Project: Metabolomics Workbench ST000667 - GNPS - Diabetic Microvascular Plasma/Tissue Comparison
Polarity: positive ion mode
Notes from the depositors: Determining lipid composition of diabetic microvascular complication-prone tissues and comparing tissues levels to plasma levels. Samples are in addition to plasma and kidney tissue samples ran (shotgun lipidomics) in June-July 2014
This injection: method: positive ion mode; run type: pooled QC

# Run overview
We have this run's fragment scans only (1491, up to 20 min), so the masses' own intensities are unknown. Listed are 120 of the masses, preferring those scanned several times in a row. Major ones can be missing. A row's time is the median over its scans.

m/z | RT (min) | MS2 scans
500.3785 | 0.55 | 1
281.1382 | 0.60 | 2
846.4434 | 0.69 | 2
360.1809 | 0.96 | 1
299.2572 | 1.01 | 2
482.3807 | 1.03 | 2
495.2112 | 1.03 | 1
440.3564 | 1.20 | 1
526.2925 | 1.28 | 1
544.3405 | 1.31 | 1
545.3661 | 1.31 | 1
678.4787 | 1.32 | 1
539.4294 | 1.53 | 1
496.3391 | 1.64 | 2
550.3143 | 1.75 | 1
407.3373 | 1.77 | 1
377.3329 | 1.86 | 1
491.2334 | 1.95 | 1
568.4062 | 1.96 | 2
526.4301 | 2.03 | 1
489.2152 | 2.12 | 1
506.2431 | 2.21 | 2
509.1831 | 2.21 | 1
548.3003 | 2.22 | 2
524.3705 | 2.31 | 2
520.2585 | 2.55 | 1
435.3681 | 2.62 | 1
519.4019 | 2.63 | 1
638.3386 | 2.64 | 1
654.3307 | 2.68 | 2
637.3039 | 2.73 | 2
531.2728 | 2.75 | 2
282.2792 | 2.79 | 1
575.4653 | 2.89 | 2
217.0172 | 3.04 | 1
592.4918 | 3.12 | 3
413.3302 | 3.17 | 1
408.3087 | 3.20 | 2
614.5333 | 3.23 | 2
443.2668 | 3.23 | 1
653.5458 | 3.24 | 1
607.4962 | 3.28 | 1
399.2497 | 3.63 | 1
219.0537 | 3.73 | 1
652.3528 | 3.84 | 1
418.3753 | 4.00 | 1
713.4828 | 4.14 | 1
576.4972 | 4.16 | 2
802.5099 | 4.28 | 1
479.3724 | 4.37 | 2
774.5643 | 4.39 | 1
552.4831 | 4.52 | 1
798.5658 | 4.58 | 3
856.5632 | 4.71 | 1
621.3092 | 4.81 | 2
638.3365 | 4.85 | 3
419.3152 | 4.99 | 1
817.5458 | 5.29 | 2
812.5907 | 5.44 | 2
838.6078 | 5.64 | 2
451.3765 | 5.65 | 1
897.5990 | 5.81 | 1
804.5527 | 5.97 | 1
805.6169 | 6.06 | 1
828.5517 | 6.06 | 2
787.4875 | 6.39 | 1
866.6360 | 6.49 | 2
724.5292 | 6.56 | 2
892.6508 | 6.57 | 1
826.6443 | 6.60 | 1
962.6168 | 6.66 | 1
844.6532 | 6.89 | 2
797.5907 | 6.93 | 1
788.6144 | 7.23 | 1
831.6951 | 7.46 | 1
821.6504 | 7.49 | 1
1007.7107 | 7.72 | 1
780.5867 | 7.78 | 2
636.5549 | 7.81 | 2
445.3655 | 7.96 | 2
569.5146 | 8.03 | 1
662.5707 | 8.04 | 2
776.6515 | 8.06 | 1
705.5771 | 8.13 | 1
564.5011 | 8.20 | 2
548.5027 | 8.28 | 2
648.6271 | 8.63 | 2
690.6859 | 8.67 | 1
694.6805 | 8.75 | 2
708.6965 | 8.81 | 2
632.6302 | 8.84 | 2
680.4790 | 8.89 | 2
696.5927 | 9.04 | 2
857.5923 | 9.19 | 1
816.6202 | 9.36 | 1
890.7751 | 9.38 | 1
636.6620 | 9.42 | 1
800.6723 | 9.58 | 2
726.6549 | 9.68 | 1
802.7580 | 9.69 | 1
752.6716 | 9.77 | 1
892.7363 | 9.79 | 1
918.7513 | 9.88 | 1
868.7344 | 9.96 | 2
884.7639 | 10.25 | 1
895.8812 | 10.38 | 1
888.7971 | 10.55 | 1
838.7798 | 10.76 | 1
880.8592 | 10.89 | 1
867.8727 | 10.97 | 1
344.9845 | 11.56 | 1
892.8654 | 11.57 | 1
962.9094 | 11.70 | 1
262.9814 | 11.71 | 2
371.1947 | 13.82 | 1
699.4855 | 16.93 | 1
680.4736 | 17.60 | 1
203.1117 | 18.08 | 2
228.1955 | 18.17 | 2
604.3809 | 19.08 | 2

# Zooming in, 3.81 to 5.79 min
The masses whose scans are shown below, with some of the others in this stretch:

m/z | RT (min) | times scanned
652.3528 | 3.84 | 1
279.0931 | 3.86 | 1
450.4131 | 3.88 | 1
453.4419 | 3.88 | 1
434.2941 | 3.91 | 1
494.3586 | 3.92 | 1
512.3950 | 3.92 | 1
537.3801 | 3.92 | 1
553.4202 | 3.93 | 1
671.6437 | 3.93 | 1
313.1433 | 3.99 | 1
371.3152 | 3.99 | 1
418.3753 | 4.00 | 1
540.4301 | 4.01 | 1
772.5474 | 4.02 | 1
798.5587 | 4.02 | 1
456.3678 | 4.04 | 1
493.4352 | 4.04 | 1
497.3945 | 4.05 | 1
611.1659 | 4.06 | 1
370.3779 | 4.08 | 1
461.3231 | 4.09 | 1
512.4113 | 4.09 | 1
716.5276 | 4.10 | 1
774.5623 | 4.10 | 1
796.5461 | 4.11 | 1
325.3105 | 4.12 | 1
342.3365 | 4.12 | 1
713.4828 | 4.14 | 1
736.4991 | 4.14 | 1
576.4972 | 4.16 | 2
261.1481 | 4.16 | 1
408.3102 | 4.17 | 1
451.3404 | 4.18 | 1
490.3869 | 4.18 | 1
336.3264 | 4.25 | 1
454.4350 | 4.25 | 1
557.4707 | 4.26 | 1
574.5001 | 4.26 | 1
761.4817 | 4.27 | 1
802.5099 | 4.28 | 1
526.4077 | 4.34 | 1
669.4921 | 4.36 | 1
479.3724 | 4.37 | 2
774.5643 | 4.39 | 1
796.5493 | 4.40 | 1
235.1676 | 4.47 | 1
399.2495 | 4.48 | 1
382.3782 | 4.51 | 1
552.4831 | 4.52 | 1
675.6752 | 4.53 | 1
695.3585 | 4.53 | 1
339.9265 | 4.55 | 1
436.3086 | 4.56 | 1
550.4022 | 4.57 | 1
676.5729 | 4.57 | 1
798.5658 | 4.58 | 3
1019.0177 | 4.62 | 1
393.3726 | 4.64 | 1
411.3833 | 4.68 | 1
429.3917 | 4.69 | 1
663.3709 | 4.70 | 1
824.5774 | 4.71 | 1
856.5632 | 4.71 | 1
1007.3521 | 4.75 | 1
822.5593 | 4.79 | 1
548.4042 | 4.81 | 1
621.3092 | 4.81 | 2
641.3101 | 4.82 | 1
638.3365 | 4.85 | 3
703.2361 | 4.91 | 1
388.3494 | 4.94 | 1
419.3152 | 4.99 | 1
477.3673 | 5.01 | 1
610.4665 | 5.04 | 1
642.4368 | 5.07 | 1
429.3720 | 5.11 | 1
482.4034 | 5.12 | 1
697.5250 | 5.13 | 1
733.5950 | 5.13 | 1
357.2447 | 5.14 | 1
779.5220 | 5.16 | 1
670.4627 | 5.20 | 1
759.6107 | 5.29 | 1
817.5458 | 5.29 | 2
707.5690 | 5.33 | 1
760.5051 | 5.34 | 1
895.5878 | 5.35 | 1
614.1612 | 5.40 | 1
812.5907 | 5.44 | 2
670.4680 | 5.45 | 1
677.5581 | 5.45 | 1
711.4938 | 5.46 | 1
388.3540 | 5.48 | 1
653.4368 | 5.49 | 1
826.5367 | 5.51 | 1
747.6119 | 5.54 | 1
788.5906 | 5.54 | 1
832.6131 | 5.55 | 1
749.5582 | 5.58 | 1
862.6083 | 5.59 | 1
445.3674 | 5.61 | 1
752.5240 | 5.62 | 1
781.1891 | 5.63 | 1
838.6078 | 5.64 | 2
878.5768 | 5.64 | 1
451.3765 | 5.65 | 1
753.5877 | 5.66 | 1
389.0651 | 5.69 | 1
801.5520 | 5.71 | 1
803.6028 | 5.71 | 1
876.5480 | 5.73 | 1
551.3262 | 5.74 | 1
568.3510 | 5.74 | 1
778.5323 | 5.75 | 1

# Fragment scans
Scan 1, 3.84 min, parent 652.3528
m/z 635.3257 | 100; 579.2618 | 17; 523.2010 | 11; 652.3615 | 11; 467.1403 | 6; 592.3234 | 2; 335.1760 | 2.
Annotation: Best ion formula, uncertain: C34H56NO7P2+. (p = 0.57).
Assigned peaks:
  652.3615: C34H56NO7P2+ precursor
  635.3257: C34H53O7P2+
  579.2618: C30H45O7P2+
  523.2010: C26H37O7P2+
  467.1403: C22H29O7P2+

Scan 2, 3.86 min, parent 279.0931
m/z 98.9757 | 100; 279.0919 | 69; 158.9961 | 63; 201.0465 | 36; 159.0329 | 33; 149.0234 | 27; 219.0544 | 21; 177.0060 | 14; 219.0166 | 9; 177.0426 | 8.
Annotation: Composition C18H16OP+; not identified further. Some main peaks are unassigned, so the spectrum may be mixed.

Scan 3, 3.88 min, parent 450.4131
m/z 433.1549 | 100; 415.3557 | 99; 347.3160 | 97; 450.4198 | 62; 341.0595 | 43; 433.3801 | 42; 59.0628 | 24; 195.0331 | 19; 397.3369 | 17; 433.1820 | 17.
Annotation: Not annotated.

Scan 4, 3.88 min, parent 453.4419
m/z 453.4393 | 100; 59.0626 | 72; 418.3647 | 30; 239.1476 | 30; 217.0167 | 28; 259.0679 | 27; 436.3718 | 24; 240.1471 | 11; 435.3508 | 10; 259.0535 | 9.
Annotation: Not annotated.

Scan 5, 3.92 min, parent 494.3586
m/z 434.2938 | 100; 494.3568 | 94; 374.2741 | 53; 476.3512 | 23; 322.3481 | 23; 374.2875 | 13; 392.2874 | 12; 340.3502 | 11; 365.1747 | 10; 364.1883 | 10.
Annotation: Neutral losses: H2O to 476.3512. Tentative formulas, best first: C27H48N3O5+, score 0.35.

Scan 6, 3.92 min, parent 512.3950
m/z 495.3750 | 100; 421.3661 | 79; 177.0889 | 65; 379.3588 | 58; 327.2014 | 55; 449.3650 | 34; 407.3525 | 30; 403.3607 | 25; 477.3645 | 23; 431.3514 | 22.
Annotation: C29H54NO6+; most likely C29H50O6 as [M+NH4]+. No structure assigned.

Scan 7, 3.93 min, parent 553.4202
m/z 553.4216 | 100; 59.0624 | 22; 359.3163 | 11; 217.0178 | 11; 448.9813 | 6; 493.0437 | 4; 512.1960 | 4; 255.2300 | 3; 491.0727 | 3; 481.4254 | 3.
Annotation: Composition C31H57N2O6+; not identified further. This ion alone may not settle the call.

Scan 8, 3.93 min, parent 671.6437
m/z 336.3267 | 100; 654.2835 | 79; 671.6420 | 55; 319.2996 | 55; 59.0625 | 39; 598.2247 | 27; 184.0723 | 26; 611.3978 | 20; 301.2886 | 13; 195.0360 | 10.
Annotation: Best ion formula, uncertain: C44H83N2O2+. This ion alone may not settle the call.

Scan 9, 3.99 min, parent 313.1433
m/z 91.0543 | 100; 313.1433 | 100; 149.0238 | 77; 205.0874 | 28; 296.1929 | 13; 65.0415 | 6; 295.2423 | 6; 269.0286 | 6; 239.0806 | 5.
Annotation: [M+H]+ of C19H20O4; probably Benzyl butyl phthalate, CCCCOC(=O)c1ccccc1C(=O)OCc1ccccc1 or a near isomer. (p = 0.80). Likely class: Benzene and substituted derivatives.
Assigned peaks:
  313.1433: C19H21O4+ precursor
  205.0874: C12H13O3+
  149.0238: C8H5O3+
  91.0543: C7H7+
Structure candidates for C19H20O4 [M+H]+, most likely first:
  Benzyl butyl phthalate, CCCCOC(=O)c1ccccc1C(=O)OCc1ccccc1: 44%
  other: 56%

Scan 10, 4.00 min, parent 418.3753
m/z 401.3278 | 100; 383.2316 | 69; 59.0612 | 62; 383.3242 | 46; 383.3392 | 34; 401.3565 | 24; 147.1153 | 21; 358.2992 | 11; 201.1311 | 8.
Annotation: Neutral losses: H2O + NH3 to 383.3392. Small ions: 59.0612 C2H7N2+.

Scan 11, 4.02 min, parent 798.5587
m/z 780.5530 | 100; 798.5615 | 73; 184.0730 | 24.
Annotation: Probably PC 36:4;O, C44H80NO9P, as [M+H]+. A better scan would help confirm this. (p = 0.75).
Assigned peaks:
  798.5615: C44H81NO9P+ precursor
  780.5530: C44H79NO8P+
  184.0730: C5H15NO4P+

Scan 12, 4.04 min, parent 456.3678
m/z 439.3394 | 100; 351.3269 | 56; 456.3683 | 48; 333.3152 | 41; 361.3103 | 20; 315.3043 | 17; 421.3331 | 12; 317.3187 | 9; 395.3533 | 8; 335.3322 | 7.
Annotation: C26H50NO5+; most likely C26H46O5 as [M+NH4]+. No structure assigned. (p = 0.99). Likely class: Fatty Acyls.
Assigned peaks:
  456.3683: C26H50NO5+ precursor
  421.3331: C26H45O4+
  395.3533: C25H47O3+
  361.3103: C24H41O2+
  351.3269: C23H43O2+
  335.3322: C23H43O+
  333.3152: C23H41O+
  317.3187: C23H41+
  315.3043: C23H39+
Structure candidates for C26H46O5 [M+NH4]+, most likely first:
  CCCCCCCCCCCCCCCCCC=C1CC(CO)(COC(C)=O)OC1=O: 46%
  other: 54%

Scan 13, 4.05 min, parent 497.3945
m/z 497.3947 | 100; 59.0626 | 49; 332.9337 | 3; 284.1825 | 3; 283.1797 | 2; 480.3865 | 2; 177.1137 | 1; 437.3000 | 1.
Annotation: Composition C28H53N2O5+; not identified further. This ion alone may not settle the call.

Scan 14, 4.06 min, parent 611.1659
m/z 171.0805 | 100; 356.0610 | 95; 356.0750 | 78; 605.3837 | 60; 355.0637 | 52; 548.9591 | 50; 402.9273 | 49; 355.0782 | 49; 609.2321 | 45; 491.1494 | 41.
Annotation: Likely siloxane background ion. A better scan would help confirm this. (p = 0.91)

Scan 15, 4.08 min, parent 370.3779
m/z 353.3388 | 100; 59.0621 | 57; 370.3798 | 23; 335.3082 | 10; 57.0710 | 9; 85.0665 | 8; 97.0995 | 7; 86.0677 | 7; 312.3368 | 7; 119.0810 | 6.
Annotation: Small ions: 119.0810 C4H11N2O2+, 57.0710 C4H9+.

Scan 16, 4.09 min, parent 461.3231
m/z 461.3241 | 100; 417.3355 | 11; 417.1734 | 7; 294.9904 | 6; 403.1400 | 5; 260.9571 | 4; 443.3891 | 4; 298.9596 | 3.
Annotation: Comes out with scan 12, and the two masses fit one molecule, C26H46O5, as [M+NH4]+ there and [M+Na]+ here. The ion is then C26H46NaO5+.

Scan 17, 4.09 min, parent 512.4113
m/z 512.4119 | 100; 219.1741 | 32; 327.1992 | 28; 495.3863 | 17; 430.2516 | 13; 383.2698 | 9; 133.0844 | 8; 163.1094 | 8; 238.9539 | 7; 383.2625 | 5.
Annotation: Neutral losses: NH3 to 495.3863.

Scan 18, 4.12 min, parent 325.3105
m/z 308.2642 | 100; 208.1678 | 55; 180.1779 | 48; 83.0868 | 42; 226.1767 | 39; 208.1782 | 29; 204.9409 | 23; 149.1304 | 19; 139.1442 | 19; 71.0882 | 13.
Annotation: Small ions: 83.0868 C6H11+.

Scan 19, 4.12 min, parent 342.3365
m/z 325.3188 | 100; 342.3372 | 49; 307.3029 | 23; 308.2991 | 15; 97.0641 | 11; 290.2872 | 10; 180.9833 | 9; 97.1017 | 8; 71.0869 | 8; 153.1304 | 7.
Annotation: Best ion formula, uncertain: C21H44NO2+.

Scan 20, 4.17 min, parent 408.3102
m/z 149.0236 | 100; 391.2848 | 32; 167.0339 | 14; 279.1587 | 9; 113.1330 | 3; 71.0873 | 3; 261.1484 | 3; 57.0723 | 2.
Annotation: C24H42NO4+; most likely C24H38O4 as [M+NH4]+. No structure assigned. (p = 0.87). Likely class: Benzene and substituted derivatives.
Assigned peaks:
  391.2848: C24H39O4+
  279.1587: C16H23O4+
  167.0339: C8H7O4+
  149.0236: C8H5O3+

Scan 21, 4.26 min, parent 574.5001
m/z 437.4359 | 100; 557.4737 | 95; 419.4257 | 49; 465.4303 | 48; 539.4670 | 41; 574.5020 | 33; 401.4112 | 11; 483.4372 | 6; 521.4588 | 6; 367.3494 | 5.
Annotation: Neutral losses: NH3 to 557.4737, H2O + NH3 to 539.4670.

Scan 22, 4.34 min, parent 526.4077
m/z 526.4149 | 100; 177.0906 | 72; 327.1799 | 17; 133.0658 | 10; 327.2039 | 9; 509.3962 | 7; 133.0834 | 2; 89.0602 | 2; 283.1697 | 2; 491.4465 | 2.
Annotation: Tentative formulas, best first: C30H56NO6+, score 0.75. If C30H56NO6+: assigned product ions: 327.1799 C17H27O6+, 177.0906 C11H13O2+, 133.0658 C9H9O+.

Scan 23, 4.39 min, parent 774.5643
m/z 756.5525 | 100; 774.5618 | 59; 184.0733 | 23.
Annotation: Probably PC 34:2;O, C42H80NO9P, as [M+H]+. (p = 0.75).
Assigned peaks:
  774.5618: C42H81NO9P+ precursor
  756.5525: C42H79NO8P+
  184.0733: C5H15NO4P+

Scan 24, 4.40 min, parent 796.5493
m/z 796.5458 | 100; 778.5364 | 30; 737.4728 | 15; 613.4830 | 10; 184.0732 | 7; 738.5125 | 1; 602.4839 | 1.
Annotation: Elutes with scan 23, and together they fit one molecule, C42H80NO9P, as [M+H]+ there and [M+Na]+ here. A weak lead: PC 34:2;O, C42H80NO9P, [M+Na]+. This ion alone may not settle the call. (p = 0.67).
Assigned peaks:
  796.5458: C42H80NNaO9P+ precursor
  778.5364: C42H78NNaO8P+
  737.4728: C39H71NaO9P+

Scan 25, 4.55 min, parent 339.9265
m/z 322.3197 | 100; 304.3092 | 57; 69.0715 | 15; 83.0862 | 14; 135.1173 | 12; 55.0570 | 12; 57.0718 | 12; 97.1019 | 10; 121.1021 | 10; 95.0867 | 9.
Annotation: Small ions: 135.1173 C10H15+, 121.1021 C9H13+, 97.1019 C7H13+, 95.0867 C7H11+, 83.0862 C6H11+.

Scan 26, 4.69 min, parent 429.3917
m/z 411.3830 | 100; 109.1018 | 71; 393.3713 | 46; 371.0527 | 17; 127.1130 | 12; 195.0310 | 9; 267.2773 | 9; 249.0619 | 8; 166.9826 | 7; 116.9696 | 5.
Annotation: Neutral losses: H2O to 411.3830, 2 H2O to 393.3713. Tentative formulas, best first: C26H53O4+, score 0.97. If right, neutral C26H52O4, [M+H]+. If C26H53O4+: assigned product ions: 411.3830 C26H51O3+, 393.3713 C26H49O2+, 127.1130 C8H15O+, 109.1018 C8H13+.

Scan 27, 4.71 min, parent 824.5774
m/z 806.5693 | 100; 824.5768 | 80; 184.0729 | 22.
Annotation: A weak lead: PC O-38:6;O2, C46H82NO9P, [M+H]+. (p = 0.53).
Assigned peaks:
  824.5768: C46H83NO9P+ precursor
  806.5693: C46H81NO8P+
  184.0729: C5H15NO4P+

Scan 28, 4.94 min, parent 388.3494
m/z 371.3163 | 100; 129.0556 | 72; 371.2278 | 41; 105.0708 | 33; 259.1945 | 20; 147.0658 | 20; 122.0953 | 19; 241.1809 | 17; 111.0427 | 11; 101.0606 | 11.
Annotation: Small ions: 129.0556 C6H9O3+, 105.0708 C8H9+, 101.0606 C5H9O2+.

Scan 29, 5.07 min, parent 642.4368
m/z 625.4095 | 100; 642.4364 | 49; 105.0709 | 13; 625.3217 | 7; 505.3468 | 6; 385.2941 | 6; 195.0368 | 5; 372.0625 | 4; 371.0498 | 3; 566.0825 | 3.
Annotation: Best ion formula, uncertain: C38H60NO7+. (p = 0.51).
Assigned peaks:
  642.4364: C38H60NO7+ precursor
  625.4095: C38H57O7+
  385.2941: C22H41O5+
  105.0709: C8H9+
Structure candidates for C38H56O7 [M+NH4]+, most likely first:
  CCCCCCCCCCCCCCCC(=O)OCC(O)C1OC(c2ccc(C)cc2)OC2COC(c3ccc(C)cc3)OC21 (in silico): 10%
  other: 90%

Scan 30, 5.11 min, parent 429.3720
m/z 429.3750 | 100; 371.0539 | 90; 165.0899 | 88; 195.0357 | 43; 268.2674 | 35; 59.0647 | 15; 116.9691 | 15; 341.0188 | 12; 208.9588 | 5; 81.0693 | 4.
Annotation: Best ion formula, uncertain: C29H49O2+. This ion alone may not settle the call.

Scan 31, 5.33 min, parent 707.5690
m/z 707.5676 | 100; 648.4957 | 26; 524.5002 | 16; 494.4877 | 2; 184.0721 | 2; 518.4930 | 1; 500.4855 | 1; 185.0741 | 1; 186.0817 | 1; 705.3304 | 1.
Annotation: Neutral losses: C3H9N to 648.4957. Tentative formulas, best first: C38H80N2O7P+, score 0.22.

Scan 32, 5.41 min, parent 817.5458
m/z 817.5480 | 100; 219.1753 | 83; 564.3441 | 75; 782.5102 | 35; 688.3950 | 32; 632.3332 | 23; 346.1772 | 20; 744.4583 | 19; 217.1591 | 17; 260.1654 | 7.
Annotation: C48H73N4O7+; most likely C48H69N3O7 as [M+NH4]+. No structure assigned. (p = 0.74). Likely class: Benzene and substituted derivatives.
Assigned peaks:
  817.5480: C48H73N4O7+ precursor
  782.5102: C48H68N3O6+
  744.4583: C44H62N3O7+
  688.3950: C40H54N3O7+
  632.3332: C36H46N3O7+
  564.3441: C33H46N3O5+
  346.1772: C18H24N3O4+
  260.1654: C16H22NO2+
  219.1753: C15H23O+
  217.1591: C15H21O+
Structure candidates for C48H69N3O7 [M+NH4]+, most likely first:
  CC(C)(C)c1cc(Cn2c(=O)n(Cc3cc(C(C)(C)C)c(O)c(C(C)(C)C)c3)c(=O)n(C(O)c3cc(C(C)(C)C)c(O)c(C(C)(C)C)c3)c2=O)cc(C(C)(C)C)c1O (in silico): 12%
  CC(C)(C)c1cc(Cn2c(=O)n(Cc3cc(C(C)(C)C)c(O)c(C(C)(C)C)c3)c(=O)n(Cc3cc(C(C)(C)C)c(O)c(C(C)(C)CO)c3)c2=O)cc(C(C)(C)C)c1O (in silico): 4%
  other: 84%

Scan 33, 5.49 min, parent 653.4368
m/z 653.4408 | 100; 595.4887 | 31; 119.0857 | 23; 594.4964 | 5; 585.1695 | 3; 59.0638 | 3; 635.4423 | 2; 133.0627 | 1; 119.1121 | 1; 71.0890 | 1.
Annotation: Best ion formula, uncertain: C40H61O7+. This ion alone may not settle the call.

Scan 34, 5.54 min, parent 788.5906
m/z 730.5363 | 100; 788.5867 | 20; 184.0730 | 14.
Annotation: Best ion formula, uncertain: C42H83N3O8P+. (p = 0.58).
Assigned peaks:
  788.5867: C42H83N3O8P+ precursor
  730.5363: C40H77NO8P+
Structure candidates for C42H82N3O8P [M+H]+, most likely first:
  CCCCCCCCCCCCCCCC(=O)OCC(COP(=O)([O-])OCC[N+](C)(C)C)OC(=O)CCCCCCCCCCCCC1(CCCC)N=N1: 14%
  CCCCCCCCCCCCCCCCCC(=O)OCC(COP(=O)([O-])OCC[N+](C)(C)C)OC(=O)CCCCCCCCCCC1(CCCC)N=N1: 5%
  CCCCCCCCCCCCCCCCCC(=O)OCC(COP(=O)([O-])OCC[N+](C)(C)C)OC(=O)CCCCC1(CCCCCCCCCC)N=N1: 3%
  other: 78%

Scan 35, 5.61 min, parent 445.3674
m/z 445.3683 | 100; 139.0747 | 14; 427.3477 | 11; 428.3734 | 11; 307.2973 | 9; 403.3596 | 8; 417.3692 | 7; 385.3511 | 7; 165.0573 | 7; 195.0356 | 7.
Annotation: Best ion formula, uncertain: C29H49O3+. A better scan would help confirm this.

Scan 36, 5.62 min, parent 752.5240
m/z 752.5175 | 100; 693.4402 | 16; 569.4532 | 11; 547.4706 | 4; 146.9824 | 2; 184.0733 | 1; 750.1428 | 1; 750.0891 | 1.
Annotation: Composition C40H76NNaO8P+; not identified further.

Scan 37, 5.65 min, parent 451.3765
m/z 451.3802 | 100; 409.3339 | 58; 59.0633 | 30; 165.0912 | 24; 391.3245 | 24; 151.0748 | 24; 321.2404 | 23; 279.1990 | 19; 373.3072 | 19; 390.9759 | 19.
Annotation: Best ion formula, uncertain: C28H51O4+.

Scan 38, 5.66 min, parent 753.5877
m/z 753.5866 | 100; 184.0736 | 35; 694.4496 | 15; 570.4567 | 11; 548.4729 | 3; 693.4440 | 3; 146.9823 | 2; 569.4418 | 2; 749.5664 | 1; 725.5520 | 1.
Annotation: C43H82N2O6P+; most likely C43H81N2O6P as [M+H]+. No structure assigned. (p = 0.82).
Assigned peaks:
  753.5866: C43H82N2O6P+ precursor
  569.4418: C32H62N2O4P+
  184.0736: C5H15NO4P+

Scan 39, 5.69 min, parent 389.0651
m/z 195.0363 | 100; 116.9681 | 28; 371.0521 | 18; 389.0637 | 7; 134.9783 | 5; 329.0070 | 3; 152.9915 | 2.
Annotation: The ion at 195.0363 would be the monomer if this is a proton-bound dimer.

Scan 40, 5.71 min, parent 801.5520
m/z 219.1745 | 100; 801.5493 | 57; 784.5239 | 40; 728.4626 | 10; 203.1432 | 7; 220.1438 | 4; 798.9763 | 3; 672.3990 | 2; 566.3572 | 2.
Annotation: Tentatively Irganox 3114, CC(C)(C)c1cc(Cn2c(=O)n(Cc3cc(C(C)(C)C)c(O)c(C(C)(C)C)c3)c(=O)n(Cc3cc(C(C)(C)C)c(O)c(C(C)(C)C)c3)c2=O)cc(C(C)(C)C)c1O (C48H69N3O6, [M+NH4]+). (p = 0.66). Likely class: Benzene and substituted derivatives.
Assigned peaks:
  801.5493: C48H73N4O6+ precursor
  784.5239: C48H70N3O6+
  728.4626: C44H62N3O6+
  220.1438: C12H18N3O+
  219.1745: C15H23O+
  203.1432: C14H19O+
Structure candidates for C48H69N3O6 [M+NH4]+, most likely first:
  Irganox 3114, CC(C)(C)c1cc(Cn2c(=O)n(Cc3cc(C(C)(C)C)c(O)c(C(C)(C)C)c3)c(=O)n(Cc3cc(C(C)(C)C)c(O)c(C(C)(C)C)c3)c2=O)cc(C(C)(C)C)c1O: 66%
  other: 34%

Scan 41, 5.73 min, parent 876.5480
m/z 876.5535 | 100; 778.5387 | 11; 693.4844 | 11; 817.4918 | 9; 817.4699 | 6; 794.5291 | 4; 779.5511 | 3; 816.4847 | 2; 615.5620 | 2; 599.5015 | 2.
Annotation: Best ion formula, uncertain: C50H80NNaO8P+. A better scan would help confirm this.

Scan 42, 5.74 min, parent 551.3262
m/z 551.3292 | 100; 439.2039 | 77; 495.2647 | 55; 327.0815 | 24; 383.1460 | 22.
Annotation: Tentatively bis(2,4-ditert-butylphenyl) phenyl phosphate, CC(C)(C)c1ccc(OP(=O)(Oc2ccccc2)Oc2ccc(C(C)(C)C)cc2C(C)(C)C)c(C(C)(C)C)c1 (C34H47O4P, [M+H]+). (p = 0.55). Likely class: Organic phosphoric acids and derivatives.
Assigned peaks:
  551.3292: C34H48O4P+ precursor
  495.2647: C30H40O4P+
  439.2039: C26H32O4P+
Structure candidates for C34H47O4P [M+H]+, most likely first:
  bis(2,4-ditert-butylphenyl) phenyl phosphate, CC(C)(C)c1ccc(OP(=O)(Oc2ccccc2)Oc2ccc(C(C)(C)C)cc2C(C)(C)C)c(C(C)(C)C)c1: 55%
  other: 45%

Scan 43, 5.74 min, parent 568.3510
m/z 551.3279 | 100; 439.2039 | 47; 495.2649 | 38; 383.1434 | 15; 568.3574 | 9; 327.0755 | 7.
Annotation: Comes out with scan 42, and the two masses fit one molecule, C34H47O4P, as [M+H]+ there and [M+NH4]+ here. That would make the ion C34H51NO4P+.
Assigned peaks:
  568.3574: C34H51NO4P+ precursor
  551.3279: C34H48O4P+
  495.2649: C30H40O4P+
  439.2039: C26H32O4P+
  383.1434: C22H24O4P+
Structure candidates for C34H47O4P [M+NH4]+, most likely first:
  bis(2,4-ditert-butylphenyl) phenyl phosphate, CC(C)(C)c1ccc(OP(=O)(Oc2ccccc2)Oc2ccc(C(C)(C)C)cc2C(C)(C)C)c(C(C)(C)C)c1: 22%
  CC(C)(C)c1ccc(OP(=O)(Oc2ccc(C(C)(C)C)cc2)Oc2ccc(C(C)(C)C)cc2C(C)(C)C)cc1 (in silico): 12%
  other: 66%

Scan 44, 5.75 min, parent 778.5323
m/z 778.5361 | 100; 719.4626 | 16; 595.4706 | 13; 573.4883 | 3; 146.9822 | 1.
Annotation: Best ion formula, uncertain: C42H78NNaO8P+. (p = 0.51).
Assigned peaks:
  778.5361: C42H78NNaO8P+ precursor
  719.4626: C39H69NaO8P+
  146.9822: C2H5NaO4P+

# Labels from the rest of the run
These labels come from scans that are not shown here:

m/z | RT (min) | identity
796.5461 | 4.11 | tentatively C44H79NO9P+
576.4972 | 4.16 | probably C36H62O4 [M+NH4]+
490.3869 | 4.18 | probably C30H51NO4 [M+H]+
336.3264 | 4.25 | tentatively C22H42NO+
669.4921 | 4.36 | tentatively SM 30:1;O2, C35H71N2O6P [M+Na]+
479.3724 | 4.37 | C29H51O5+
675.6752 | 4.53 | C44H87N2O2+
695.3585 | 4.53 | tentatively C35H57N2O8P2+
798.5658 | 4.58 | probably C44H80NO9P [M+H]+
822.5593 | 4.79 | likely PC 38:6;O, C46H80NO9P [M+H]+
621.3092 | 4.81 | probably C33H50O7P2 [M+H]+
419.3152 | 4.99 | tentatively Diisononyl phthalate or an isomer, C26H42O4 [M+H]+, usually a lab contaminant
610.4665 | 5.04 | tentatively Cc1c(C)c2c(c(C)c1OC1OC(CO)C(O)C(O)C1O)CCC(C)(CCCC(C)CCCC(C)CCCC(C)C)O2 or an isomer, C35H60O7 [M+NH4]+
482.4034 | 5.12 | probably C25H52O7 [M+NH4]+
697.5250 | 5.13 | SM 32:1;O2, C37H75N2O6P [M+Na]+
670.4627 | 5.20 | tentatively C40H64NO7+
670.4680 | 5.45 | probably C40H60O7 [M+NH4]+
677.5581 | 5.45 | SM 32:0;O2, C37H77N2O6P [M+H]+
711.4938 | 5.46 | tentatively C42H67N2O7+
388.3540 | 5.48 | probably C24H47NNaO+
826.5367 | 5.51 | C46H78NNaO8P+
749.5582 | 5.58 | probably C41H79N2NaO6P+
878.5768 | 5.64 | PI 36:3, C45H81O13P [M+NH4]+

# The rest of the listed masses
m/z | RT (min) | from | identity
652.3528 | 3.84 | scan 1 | tentatively C34H56NO7P2+
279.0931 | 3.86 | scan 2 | probably C18H16OP+ (the spectrum may be mixed)
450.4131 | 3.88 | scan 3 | not assigned
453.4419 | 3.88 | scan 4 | not assigned
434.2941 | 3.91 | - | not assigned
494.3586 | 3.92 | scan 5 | not assigned
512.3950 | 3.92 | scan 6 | probably C29H50O6 [M+NH4]+
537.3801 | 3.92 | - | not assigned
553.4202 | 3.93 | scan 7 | probably C31H57N2O6+
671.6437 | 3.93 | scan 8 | tentatively C44H83N2O2+
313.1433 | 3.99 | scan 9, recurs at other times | likely Benzyl butyl phthalate or an isomer, C19H20O4 [M+H]+, usually a lab contaminant (perhaps background, or a peak's tail)
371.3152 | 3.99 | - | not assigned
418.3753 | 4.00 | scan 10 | not assigned
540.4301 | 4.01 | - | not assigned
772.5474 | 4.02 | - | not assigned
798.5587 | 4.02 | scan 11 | likely PC 36:4;O, C44H80NO9P [M+H]+
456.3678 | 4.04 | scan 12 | probably C26H46O5 [M+NH4]+
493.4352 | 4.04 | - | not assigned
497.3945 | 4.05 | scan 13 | probably C28H53N2O5+
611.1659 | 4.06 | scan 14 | probably a siloxane background ion
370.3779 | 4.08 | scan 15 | not assigned
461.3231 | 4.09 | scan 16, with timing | probably [M+Na]+ of the molecule that gives 456.3678 (C26H46O5)
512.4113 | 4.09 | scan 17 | not assigned
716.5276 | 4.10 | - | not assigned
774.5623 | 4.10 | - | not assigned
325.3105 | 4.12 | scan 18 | not assigned
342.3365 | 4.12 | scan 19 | tentatively C21H44NO2+
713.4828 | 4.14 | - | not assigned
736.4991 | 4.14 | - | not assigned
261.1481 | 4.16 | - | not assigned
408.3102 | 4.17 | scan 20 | probably C24H38O4 [M+NH4]+
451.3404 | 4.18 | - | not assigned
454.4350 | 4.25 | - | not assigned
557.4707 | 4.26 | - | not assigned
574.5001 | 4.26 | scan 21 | not assigned
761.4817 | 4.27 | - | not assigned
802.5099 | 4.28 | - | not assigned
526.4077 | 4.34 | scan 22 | not assigned
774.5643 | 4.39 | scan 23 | likely PC 34:2;O, C42H80NO9P [M+H]+
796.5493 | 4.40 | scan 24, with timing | probably [M+Na]+ of the molecule that gives 774.5643 (likely PC 34:2;O)
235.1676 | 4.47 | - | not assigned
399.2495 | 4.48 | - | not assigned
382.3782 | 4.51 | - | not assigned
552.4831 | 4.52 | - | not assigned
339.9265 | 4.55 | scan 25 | not assigned
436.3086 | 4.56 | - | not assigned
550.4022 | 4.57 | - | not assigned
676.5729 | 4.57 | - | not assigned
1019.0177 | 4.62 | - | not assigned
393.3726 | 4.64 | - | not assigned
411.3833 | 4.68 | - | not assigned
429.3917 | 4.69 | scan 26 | not assigned
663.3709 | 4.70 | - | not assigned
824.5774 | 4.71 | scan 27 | tentatively PC O-38:6;O2, C46H82NO9P [M+H]+
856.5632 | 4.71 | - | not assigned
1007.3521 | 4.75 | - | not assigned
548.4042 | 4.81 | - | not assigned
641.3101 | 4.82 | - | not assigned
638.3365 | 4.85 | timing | probably [M+NH4]+ of the molecule that gives 621.3092 (C33H50O7P2)
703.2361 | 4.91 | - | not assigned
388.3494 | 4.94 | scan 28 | not assigned
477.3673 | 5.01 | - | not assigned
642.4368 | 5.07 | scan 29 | tentatively C38H60NO7+
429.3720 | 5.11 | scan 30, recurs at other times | tentatively C29H49O2+ (perhaps background, or a peak's tail)
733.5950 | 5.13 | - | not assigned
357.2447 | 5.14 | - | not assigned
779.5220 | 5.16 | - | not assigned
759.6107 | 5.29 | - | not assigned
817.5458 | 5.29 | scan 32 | probably C48H69N3O7 [M+NH4]+
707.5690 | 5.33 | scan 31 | not assigned
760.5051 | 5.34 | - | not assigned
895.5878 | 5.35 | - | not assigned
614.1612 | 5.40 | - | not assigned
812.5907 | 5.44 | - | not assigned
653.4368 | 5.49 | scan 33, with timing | probably [M+H]+ of the molecule that gives 670.4680 (C40H60O7)
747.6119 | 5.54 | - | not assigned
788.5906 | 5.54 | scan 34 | tentatively C42H83N3O8P+
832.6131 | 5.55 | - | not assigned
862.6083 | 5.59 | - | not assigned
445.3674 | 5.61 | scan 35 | tentatively C29H49O3+
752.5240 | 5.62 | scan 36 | probably C40H76NNaO8P+
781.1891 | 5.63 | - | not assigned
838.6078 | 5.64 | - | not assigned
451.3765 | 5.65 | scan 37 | tentatively C28H51O4+
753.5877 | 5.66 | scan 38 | probably C43H81N2O6P [M+H]+
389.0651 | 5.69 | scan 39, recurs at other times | not assigned (perhaps background, or a peak's tail)
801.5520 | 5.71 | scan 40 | tentatively Irganox 3114, C48H69N3O6 [M+NH4]+, usually a lab contaminant
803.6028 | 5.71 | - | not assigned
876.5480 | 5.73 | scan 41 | tentatively C50H80NNaO8P+
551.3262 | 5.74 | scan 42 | tentatively bis(2,4-ditert-butylphenyl) phenyl phosphate, C34H47O4P [M+H]+, usually a lab contaminant
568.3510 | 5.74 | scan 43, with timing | probably [M+NH4]+ of the molecule that gives 551.3262 (tentatively bis(2,4-ditert-butylphenyl) phenyl phosphate), usually a lab contaminant
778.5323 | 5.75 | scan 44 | tentatively C42H78NNaO8P+

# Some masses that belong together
- At 4.04 min, 2 masses probably come from one molecule, C26H46O5: 456.3678 [M+NH4]+ and 461.3231 [M+Na]+.
- At 4.39 min, 2 masses probably come from one molecule, likely PC 34:2;O (C42H80NO9P): 774.5643 [M+H]+ and 796.5493 [M+Na]+.
- At 4.81 min, 2 masses probably come from one molecule, C33H50O7P2: 621.3092 [M+H]+ and 638.3365 [M+NH4]+.
- At 5.45 min, 2 masses probably come from one molecule, C40H60O7: 670.4680 [M+NH4]+ and 653.4368 [M+H]+.
- At 5.74 min, 2 masses probably come from one molecule, tentatively bis(2,4-ditert-butylphenyl) phenyl phosphate (C34H47O4P), usually a lab contaminant: 551.3262 [M+H]+ and 568.3510 [M+NH4]+.